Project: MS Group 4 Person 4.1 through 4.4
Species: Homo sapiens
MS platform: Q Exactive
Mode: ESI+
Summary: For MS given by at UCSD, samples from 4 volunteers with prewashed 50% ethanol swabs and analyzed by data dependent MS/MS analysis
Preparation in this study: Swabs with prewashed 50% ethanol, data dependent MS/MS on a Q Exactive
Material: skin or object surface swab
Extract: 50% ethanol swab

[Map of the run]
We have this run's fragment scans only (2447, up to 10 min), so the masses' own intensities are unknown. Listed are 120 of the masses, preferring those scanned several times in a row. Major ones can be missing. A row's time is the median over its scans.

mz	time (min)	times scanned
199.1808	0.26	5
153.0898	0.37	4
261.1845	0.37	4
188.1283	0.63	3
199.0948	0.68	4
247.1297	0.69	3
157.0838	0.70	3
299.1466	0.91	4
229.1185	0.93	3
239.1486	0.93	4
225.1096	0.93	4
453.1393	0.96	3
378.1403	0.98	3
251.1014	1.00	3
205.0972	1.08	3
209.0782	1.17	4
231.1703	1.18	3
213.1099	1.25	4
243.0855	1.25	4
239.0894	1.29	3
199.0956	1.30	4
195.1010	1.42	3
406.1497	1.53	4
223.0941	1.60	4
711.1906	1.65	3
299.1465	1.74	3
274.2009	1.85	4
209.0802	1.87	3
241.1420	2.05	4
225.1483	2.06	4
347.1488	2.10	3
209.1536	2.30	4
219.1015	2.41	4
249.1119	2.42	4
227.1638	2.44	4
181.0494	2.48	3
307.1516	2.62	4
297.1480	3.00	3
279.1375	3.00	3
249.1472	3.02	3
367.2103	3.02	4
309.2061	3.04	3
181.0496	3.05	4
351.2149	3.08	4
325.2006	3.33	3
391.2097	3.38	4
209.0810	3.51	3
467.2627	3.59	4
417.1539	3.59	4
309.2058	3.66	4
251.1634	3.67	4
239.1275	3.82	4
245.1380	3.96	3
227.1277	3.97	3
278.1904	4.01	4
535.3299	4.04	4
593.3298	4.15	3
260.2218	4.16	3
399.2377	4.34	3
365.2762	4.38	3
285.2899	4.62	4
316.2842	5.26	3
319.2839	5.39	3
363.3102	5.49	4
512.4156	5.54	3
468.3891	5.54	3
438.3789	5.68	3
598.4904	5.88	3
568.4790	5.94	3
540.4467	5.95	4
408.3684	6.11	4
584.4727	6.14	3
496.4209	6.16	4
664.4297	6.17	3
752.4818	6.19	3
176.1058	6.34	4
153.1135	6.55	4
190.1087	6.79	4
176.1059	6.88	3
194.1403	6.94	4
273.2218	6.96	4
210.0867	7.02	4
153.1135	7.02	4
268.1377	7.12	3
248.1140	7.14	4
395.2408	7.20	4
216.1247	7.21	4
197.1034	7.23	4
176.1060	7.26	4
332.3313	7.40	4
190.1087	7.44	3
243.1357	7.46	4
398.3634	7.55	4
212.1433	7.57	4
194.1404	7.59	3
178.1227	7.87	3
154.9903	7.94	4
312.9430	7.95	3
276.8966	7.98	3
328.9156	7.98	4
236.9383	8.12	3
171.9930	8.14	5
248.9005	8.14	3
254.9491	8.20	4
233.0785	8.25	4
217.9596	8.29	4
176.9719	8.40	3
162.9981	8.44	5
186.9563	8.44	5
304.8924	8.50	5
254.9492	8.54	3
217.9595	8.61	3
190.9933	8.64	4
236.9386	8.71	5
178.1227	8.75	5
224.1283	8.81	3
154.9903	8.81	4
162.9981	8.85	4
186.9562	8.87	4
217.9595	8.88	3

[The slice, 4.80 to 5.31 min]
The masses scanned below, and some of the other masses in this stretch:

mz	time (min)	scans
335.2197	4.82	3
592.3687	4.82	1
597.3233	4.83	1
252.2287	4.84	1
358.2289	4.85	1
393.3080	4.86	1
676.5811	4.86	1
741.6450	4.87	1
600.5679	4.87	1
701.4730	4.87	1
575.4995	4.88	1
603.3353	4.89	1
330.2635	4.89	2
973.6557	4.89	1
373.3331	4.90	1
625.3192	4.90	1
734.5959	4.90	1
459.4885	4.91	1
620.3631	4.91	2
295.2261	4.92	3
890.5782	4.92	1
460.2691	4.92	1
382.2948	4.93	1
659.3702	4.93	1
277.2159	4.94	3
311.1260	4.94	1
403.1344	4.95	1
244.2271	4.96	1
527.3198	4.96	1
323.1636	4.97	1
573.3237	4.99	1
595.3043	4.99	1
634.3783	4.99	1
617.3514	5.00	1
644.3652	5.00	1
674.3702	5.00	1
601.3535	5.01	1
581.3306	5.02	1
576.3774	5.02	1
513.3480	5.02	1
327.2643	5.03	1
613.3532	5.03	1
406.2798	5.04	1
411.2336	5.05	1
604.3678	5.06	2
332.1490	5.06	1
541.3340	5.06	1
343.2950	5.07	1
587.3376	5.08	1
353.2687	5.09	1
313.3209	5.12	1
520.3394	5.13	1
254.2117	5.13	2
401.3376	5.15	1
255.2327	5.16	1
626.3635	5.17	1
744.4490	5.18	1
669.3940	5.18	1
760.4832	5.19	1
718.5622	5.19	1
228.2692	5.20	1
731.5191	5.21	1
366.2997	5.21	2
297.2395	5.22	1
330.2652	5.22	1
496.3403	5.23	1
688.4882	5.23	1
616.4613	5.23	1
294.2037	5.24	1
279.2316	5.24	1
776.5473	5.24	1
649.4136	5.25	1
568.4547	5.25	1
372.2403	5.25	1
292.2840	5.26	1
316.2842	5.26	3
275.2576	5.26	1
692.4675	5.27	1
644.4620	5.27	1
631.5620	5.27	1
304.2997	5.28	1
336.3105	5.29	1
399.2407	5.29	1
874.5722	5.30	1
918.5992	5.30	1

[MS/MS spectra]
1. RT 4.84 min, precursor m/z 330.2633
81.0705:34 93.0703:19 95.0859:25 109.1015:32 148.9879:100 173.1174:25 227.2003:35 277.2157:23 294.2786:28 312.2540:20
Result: Composition C18H36NO4+; not identified further.
Fragment ions: 312.2540 C18H34NO3+ loss of H2O; 277.2157 C18H29O2+ loss of 2 H2O + NH3; 227.2003 C14H27O2+; 173.1174 C9H17O3+; 109.1015 C8H13+; 95.0859 C7H11+; 93.0703 C7H9+; 81.0705 C6H9+

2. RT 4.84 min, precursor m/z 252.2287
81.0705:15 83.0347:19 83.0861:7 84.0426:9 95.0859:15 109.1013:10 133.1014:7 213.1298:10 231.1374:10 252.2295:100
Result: No confident match or formula.

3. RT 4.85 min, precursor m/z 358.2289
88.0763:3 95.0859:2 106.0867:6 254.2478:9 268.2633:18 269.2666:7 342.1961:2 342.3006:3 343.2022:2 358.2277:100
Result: Low-mass fragments fit 106.0867 C4H12NO2+, 95.0859 C7H11+, 88.0763 C4H10NO+.

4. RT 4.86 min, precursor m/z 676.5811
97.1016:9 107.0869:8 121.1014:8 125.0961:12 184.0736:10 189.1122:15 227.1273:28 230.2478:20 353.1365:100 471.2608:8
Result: Low-mass fragments fit 125.0961 C8H13O+, 121.1014 C9H13+, 97.1016 C7H13+.

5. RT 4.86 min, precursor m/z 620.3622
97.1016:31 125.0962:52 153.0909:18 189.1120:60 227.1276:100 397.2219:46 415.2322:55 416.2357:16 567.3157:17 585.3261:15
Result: Tentative composition C30H54NO12+.
Fragment ions: 585.3261 C30H49O11+ loss of H2O + NH3; 567.3157 C30H47O10+ loss of 2 H2O + NH3; 415.2322 C21H35O8+; 397.2219 C21H33O7+; 227.1276 C12H19O4+; 189.1120 C9H17O4+; 153.0909 C9H13O2+; 125.0962 C8H13O+; 97.1016 C7H13+

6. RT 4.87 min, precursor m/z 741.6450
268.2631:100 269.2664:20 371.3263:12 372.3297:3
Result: Tentative composition C42H85N4O6+.
Fragment ions: 371.3263 C21H43N2O3+; 268.2631 C17H34NO+

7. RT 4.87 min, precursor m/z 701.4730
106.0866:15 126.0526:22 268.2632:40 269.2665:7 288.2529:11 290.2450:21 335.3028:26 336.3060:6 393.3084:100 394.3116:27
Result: Low-mass fragments fit 106.0866 C4H12NO2+.

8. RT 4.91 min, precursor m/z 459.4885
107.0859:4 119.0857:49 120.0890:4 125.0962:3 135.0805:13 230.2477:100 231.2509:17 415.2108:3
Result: Tentative composition C28H63N2O2+.
Fragment ions: 230.2477 C14H32NO+

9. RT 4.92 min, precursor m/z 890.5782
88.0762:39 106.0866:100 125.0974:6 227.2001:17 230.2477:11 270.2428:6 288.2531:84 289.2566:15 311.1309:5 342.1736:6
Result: Low-mass fragments fit 106.0866 C4H12NO2+, 88.0762 C4H10NO+.

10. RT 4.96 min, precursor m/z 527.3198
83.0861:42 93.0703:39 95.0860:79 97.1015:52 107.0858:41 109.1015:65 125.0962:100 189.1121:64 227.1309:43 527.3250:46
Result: Low-mass fragments fit 125.0962 C8H13O+, 109.1015 C8H13+, 107.0858 C8H11+, 97.1015 C7H13+, 95.0860 C7H11+, 93.0703 C7H9+, 83.0861 C6H11+.

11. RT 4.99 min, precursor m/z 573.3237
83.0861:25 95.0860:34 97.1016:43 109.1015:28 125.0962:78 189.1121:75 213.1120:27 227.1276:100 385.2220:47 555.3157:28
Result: Tentative composition C25H45N6O9+. This spectrum alone may not be enough to confirm it.
Fragment ions: 555.3157 C25H43N6O8+ loss of H2O; 385.2220 C20H33O7+; 227.1276 C12H19O4+; 213.1120 C11H17O4+; 189.1121 C9H17O4+; 125.0962 C8H13O+; 109.1015 C8H13+; 97.1016 C7H13+; 95.0860 C7H11+; 83.0861 C6H11+

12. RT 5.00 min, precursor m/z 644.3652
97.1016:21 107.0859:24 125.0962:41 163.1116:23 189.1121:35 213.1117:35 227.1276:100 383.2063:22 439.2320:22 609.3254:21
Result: Ranked ion formulas (unconfirmed): C32H54NO12+ 0.25. Low-mass fragments fit 163.1116 C11H15O+, 125.0962 C8H13O+, 107.0859 C8H11+, 97.1016 C7H13+.

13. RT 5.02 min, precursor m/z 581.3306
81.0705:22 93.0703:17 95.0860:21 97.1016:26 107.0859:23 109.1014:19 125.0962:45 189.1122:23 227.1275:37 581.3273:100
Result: Tentative composition C29H50NaO10+. Another ion of the same compound would help confirm this.
Fragment ions: 581.3273 precursor; 227.1275 C12H19O4+; 189.1122 C9H17O4+; 125.0962 C8H13O+; 109.1014 C8H13+; 107.0859 C8H11+; 97.1016 C7H13+; 95.0860 C7H11+; 93.0703 C7H9+; 81.0705 C6H9+

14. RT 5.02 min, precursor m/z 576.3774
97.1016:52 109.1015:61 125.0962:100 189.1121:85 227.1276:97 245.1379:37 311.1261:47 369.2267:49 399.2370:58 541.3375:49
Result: Tentative composition C26H58NO10S+. This spectrum alone may not be enough to confirm it.
Candidates for C26H54O10S [M+NH4]+, with the chance of each: CCCCCCCCCCCCCCOCCOCCOCCOCCOCCOCCOS(=O)(=O)O (31%); none of these (69%)
Fragment ions: 245.1379 C12H21O5+; 227.1276 C12H19O4+; 189.1121 C9H17O4+; 125.0962 C8H13O+; 109.1015 C8H13+; 97.1016 C7H13+

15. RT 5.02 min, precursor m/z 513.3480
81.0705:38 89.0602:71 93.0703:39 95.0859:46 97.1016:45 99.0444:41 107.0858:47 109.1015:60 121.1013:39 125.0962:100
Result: Low-mass fragments fit 125.0962 C8H13O+, 121.1013 C9H13+, 109.1015 C8H13+, 107.0858 C8H11+, 99.0444 C5H7O2+, 97.1016 C7H13+, 95.0859 C7H11+, 93.0703 C7H9+, 89.0602 C4H9O2+, 81.0705 C6H9+. Possible markers: 89.0602 (polyethylene glycol unit).

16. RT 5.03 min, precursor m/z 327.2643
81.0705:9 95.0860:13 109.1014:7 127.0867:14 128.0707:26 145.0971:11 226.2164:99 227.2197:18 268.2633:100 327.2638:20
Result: C18H35N2O3+; most likely C18H34N2O3 as [M+H]+. No structure assigned.
Fragment ions: 327.2638 precursor; 268.2633 C17H34NO+ loss of CHNO2; 226.2164 C14H28NO+; 145.0971 C6H13N2O2+; 128.0707 C6H10NO2+; 127.0867 C6H11N2O+; 109.1014 C8H13+; 95.0860 C7H11+; 81.0705 C6H9+

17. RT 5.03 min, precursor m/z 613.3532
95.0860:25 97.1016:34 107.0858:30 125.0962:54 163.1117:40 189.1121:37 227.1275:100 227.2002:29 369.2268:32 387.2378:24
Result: Low-mass fragments fit 163.1117 C11H15O+, 125.0962 C8H13O+, 107.0858 C8H11+, 97.1016 C7H13+, 95.0860 C7H11+.

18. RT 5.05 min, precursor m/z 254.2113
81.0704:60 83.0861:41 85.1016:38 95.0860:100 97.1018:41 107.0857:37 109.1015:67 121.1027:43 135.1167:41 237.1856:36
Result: Ranked ion formulas (unconfirmed): C15H28NO2+ 0.75. Assuming C15H28NO2+: peaks explained: 237.1856 C15H25O2+, 135.1167 C10H15+, 109.1015 C8H13+, 107.0857 C8H11+, 97.1018 C7H13+, 95.0860 C7H11+, 85.1016 C6H13+, 83.0861 C6H11+, 81.0704 C6H9+. Neutral losses: NH3 to 237.1856.

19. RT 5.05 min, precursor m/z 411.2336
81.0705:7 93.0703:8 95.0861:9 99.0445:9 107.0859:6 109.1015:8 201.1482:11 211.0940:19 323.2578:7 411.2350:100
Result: Tentative composition C20H36NaO7+.
Fragment ions: 411.2350 precursor; 211.0940 C9H16NaO4+; 201.1482 C11H21O3+; 109.1015 C8H13+; 107.0859 C8H11+; 99.0445 C5H7O2+; 95.0861 C7H11+; 93.0703 C7H9+; 81.0705 C6H9+

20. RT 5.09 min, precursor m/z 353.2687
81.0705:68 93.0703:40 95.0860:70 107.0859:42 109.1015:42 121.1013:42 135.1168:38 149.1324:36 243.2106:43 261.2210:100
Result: A weak lead: MG 18:3, C21H36O4, [M+H]+.
Fragment ions: 261.2210 C18H29O+ loss of C3H8O3; 243.2106 C18H27+; 149.1324 C11H17+; 135.1168 C10H15+; 121.1013 C9H13+; 109.1015 C8H13+; 107.0859 C8H11+; 95.0860 C7H11+; 93.0703 C7H9+; 81.0705 C6H9+

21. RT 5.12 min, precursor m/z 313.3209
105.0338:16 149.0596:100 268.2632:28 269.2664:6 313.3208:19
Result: Tentative composition C19H41N2O+. Much of the strong signal is not assigned to this ion.

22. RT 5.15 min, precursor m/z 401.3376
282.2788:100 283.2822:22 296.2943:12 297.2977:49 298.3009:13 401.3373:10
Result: Tentative composition C22H45N2O4+.
Candidates for C22H44N2O4 [M+H]+, with the chance of each: CCCCCCCCCCCCCCCC(=O)NCCN(CCO)CC(=O)O (45%); none of these (55%)
Fragment ions: 401.3373 precursor; 296.2943 C19H38NO+; 282.2788 C18H36NO+

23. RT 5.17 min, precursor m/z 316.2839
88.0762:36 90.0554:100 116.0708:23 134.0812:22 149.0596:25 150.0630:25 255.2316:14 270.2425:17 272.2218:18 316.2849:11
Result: Tentative composition C18H38NO3+.
Fragment ions: 316.2849 precursor; 272.2218 C15H30NO3+ loss of C3H8; 270.2425 C16H32NO2+ loss of C2H6O; 255.2316 C16H31O2+ loss of C2H7NO; 134.0812 C5H12NO3+; 116.0708 C5H10NO2+; 90.0554 C3H8NO2+; 88.0762 C4H10NO+

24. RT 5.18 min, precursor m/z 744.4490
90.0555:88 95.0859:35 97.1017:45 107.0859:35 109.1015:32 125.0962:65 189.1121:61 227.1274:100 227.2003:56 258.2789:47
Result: Low-mass fragments fit 125.0962 C8H13O+, 109.1015 C8H13+, 107.0859 C8H11+, 97.1017 C7H13+, 95.0859 C7H11+, 90.0555 C3H8NO2+.

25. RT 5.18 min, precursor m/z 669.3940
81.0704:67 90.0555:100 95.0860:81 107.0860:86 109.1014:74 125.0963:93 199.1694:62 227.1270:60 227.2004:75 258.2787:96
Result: Ranked ion formulas (unconfirmed): C34H57N2O11+ 0.08. Low-mass fragments fit 125.0963 C8H13O+, 109.1014 C8H13+, 107.0860 C8H11+, 95.0860 C7H11+, 90.0555 C3H8NO2+, 81.0704 C6H9+.

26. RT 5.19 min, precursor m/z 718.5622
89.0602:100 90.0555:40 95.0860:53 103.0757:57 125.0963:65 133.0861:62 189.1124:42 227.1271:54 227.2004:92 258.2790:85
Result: Low-mass fragments fit 133.0861 C6H13O3+, 125.0963 C8H13O+, 103.0757 C5H11O2+, 95.0860 C7H11+, 90.0555 C3H8NO2+, 89.0602 C4H9O2+. Possible markers: 133.0861 (polyethylene glycol unit), 89.0602 (polyethylene glycol unit).

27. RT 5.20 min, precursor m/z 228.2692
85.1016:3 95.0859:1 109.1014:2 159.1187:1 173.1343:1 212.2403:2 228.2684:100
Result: Composition C15H34N+; not identified further.

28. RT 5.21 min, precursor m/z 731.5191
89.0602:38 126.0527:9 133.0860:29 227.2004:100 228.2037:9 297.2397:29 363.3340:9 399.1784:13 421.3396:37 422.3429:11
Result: Low-mass fragments fit 133.0860 C6H13O3+, 89.0602 C4H9O2+. Possible markers: 133.0860 (polyethylene glycol unit), 89.0602 (polyethylene glycol unit).

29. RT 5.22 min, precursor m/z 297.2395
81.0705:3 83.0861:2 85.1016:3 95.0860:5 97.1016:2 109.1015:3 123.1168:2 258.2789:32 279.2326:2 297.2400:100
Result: Composition C16H34NaO3+; not identified further. Another ion of the same compound would help confirm this.

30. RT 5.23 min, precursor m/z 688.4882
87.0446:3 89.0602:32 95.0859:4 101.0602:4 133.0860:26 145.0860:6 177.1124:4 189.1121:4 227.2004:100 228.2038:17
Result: Ranked ion formulas (unconfirmed): C37H71NO8P+ 0.23. Low-mass fragments fit 145.0860 C7H13O3+, 133.0860 C6H13O3+, 89.0602 C4H9O2+. Possible markers: 133.0860 (polyethylene glycol unit), 89.0602 (polyethylene glycol unit).

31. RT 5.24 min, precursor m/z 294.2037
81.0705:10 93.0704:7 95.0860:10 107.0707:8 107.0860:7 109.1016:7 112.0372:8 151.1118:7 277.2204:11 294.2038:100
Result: C15H29NNaO3+; most likely C15H29NO3 as [M+Na]+. No structure assigned. Another ion of the same compound would help confirm this.
Fragment ions: 294.2038 precursor; 151.1118 C10H15O+; 112.0372 C3H7NNaO2+; 109.1016 C8H13+; 107.0860 C8H11+; 107.0707 C4H11O3+; 95.0860 C7H11+; 93.0704 C7H9+; 81.0705 C6H9+

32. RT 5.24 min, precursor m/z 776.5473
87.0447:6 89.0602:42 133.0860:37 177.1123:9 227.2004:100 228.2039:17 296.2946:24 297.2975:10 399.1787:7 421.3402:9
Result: Tentative composition C38H79O15+. What was isolated is the M+1 isotope of that ion.

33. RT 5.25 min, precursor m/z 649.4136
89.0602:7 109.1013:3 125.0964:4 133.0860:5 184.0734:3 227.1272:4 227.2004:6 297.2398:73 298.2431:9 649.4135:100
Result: Tentative composition C31H62NaO12+. Another ion of the same compound would help confirm this.
Fragment ions: 649.4135 precursor; 297.2398 C16H34NaO3+; 227.2004 C14H27O2+; 227.1272 C12H19O4+; 133.0860 C6H13O3+; 125.0964 C8H13O+; 109.1013 C8H13+; 89.0602 C4H9O2+

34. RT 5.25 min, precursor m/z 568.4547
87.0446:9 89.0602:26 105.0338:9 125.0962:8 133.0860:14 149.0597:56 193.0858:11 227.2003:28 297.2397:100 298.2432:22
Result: Tentative composition C33H62NO6+. This spectrum alone may not be enough to confirm it.
Fragment ions: 227.2003 C14H27O2+; 193.0858 C11H13O3+; 149.0597 C9H9O2+; 125.0962 C8H13O+; 105.0338 C7H5O+; 87.0446 C4H7O2+

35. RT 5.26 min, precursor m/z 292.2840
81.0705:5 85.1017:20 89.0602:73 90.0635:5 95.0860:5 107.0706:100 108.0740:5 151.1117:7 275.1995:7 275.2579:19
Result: [M+NH4]+ of C16H34O3; a weak lead is 2-(2-dodecoxyethoxy)ethanol, CCCCCCCCCCCCOCCOCCO or something close to it. Likely class: Organooxygen compounds.
Fragment ions: 275.2579 C16H35O3+ loss of NH3; 107.0706 C4H11O3+; 95.0860 C7H11+; 85.1017 C6H13+; 81.0705 C6H9+

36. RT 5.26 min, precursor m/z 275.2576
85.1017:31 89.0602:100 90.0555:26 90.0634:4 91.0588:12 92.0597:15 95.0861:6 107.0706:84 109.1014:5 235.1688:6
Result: Comes out with scan 35, and together they fit one molecule, C16H34O3, as [M+NH4]+ there and [M+H]+ here. [M+H]+ of C16H34O3; probably 2-(2-dodecoxyethoxy)ethanol, CCCCCCCCCCCCOCCOCCO or a near isomer. Likely class: Organooxygen compounds.
Fragment ions: 109.1014 C8H13+; 107.0706 C4H11O3+; 95.0861 C7H11+; 85.1017 C6H13+

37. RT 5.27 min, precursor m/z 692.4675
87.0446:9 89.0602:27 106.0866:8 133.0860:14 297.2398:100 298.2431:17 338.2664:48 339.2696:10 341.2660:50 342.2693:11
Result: Low-mass fragments fit 133.0860 C6H13O3+, 106.0866 C4H12NO2+, 89.0602 C4H9O2+, 87.0446 C4H7O2+. Possible markers: 89.0602 (polyethylene glycol unit).

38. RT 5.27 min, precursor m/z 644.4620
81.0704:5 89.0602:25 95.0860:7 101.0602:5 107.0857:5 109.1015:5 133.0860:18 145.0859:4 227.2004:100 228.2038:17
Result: Low-mass fragments fit 133.0860 C6H13O3+, 109.1015 C8H13+, 95.0860 C7H11+, 89.0602 C4H9O2+. Possible markers: 133.0860 (polyethylene glycol unit), 89.0602 (polyethylene glycol unit).

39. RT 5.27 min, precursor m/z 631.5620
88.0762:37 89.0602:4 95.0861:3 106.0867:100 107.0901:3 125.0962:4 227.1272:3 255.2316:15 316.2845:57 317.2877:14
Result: [2M+H]+ of C18H37NO3; a weak lead is N,N-bis(2-hydroxyethyl)tetradecanamide, CCCCCCCCCCCCCC(=O)N(CCO)CCO or something close to it. Another ion of the same compound would help confirm this.
Fragment ions: 316.2845 C18H38NO3+; 255.2316 C16H31O2+; 106.0867 C4H12NO2+; 88.0762 C4H10NO+

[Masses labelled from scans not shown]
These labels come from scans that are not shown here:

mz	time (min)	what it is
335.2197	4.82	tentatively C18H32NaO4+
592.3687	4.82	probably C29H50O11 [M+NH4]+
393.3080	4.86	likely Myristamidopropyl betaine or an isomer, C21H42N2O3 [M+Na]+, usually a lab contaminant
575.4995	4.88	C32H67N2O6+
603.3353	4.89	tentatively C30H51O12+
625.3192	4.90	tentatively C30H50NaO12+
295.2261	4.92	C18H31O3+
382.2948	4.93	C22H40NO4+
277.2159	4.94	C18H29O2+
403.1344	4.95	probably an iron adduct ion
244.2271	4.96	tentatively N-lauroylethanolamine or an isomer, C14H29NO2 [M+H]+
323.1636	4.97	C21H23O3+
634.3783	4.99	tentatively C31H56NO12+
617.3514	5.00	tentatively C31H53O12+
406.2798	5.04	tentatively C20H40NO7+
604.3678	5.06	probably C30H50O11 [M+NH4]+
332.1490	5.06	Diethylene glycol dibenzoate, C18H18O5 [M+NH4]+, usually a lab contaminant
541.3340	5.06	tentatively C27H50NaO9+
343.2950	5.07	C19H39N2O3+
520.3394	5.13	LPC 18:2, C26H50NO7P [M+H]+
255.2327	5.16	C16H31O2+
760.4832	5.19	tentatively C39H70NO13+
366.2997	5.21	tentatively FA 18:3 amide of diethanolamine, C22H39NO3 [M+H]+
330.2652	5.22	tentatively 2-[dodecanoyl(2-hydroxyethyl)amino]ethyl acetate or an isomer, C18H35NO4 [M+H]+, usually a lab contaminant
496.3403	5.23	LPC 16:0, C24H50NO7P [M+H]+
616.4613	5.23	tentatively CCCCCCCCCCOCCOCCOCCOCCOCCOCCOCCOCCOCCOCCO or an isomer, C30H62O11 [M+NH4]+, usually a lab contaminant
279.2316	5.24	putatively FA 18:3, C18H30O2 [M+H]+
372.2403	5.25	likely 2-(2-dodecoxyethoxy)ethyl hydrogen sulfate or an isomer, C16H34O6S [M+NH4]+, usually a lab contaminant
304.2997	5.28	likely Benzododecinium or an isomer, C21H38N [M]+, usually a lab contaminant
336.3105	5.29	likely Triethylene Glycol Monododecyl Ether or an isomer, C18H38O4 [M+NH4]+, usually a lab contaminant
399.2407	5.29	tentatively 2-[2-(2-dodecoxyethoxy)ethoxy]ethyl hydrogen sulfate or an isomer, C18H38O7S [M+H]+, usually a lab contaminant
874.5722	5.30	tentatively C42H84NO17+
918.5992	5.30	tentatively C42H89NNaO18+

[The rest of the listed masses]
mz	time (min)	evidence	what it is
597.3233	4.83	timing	probably [M+Na]+ of the molecule that gives 592.3687 (C29H50O11)
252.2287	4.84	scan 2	unassigned
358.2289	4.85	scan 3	unassigned
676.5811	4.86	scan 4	unassigned
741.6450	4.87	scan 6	tentatively C42H85N4O6+
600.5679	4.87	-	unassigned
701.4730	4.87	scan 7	unassigned
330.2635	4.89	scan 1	C18H36NO4+
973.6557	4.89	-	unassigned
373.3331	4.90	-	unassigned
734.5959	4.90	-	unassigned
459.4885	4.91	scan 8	tentatively C28H63N2O2+
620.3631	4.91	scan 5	tentatively C30H54NO12+
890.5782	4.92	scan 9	unassigned
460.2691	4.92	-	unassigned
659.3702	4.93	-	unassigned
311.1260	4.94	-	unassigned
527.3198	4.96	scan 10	unassigned
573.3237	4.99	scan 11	tentatively C25H45N6O9+
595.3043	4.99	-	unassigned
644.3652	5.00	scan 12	unassigned
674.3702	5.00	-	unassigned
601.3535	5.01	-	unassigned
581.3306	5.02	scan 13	tentatively C29H50NaO10+
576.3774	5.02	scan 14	tentatively C26H58NO10S+
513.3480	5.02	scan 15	unassigned
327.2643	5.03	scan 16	probably C18H34N2O3 [M+H]+
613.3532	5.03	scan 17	unassigned
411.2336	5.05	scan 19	tentatively C20H36NaO7+
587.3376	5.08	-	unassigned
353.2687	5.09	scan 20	tentatively MG 18:3, C21H36O4 [M+H]+
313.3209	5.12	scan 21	tentatively C19H41N2O+ (the spectrum may be mixed)
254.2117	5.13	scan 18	unassigned
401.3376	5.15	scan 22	tentatively C22H45N2O4+
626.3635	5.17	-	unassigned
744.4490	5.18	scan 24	unassigned
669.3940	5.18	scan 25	unassigned
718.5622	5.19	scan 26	unassigned
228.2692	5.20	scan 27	probably C15H34N+
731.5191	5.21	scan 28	unassigned
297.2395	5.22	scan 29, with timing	probably [M+Na]+ of the molecule that gives 275.2576 (likely 2-(2-dodecoxyethoxy)ethanol or an isomer), usually a lab contaminant
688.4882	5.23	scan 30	unassigned
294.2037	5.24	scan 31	probably C15H29NO3 [M+Na]+
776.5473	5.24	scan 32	perhaps an isotope peak of C38H79O15+
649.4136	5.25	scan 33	tentatively C31H62NaO12+
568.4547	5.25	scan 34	tentatively C33H62NO6+
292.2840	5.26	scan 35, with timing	probably [M+NH4]+ of the molecule that gives 275.2576 (likely 2-(2-dodecoxyethoxy)ethanol or an isomer), usually a lab contaminant
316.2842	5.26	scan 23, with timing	probably [M+H]+ of the molecule that gives 631.5620 (tentatively N,N-bis(2-hydroxyethyl)tetradecanamide or an isomer), usually a lab contaminant
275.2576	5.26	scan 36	likely 2-(2-dodecoxyethoxy)ethanol or an isomer, C16H34O3 [M+H]+, usually a lab contaminant
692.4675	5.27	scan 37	unassigned
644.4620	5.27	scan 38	unassigned
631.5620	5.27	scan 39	tentatively N,N-bis(2-hydroxyethyl)tetradecanamide or an isomer, C18H37NO3 [2M+H]+, usually a lab contaminant

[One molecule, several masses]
- At 4.82 min, 2 masses probably come from one molecule, C29H50O11: 592.3687 [M+NH4]+ and 597.3233 [M+Na]+.
- At 5.26 min, 3 masses probably come from one molecule, likely 2-(2-dodecoxyethoxy)ethanol or an isomer (C16H34O3), usually a lab contaminant: 275.2576 [M+H]+, 297.2395 [M+Na]+ and 292.2840 [M+NH4]+.
- At 5.27 min, 2 masses probably come from one molecule, tentatively N,N-bis(2-hydroxyethyl)tetradecanamide or an isomer (C18H37NO3), usually a lab contaminant: 631.5620 [2M+H]+ and 316.2842 [M+H]+.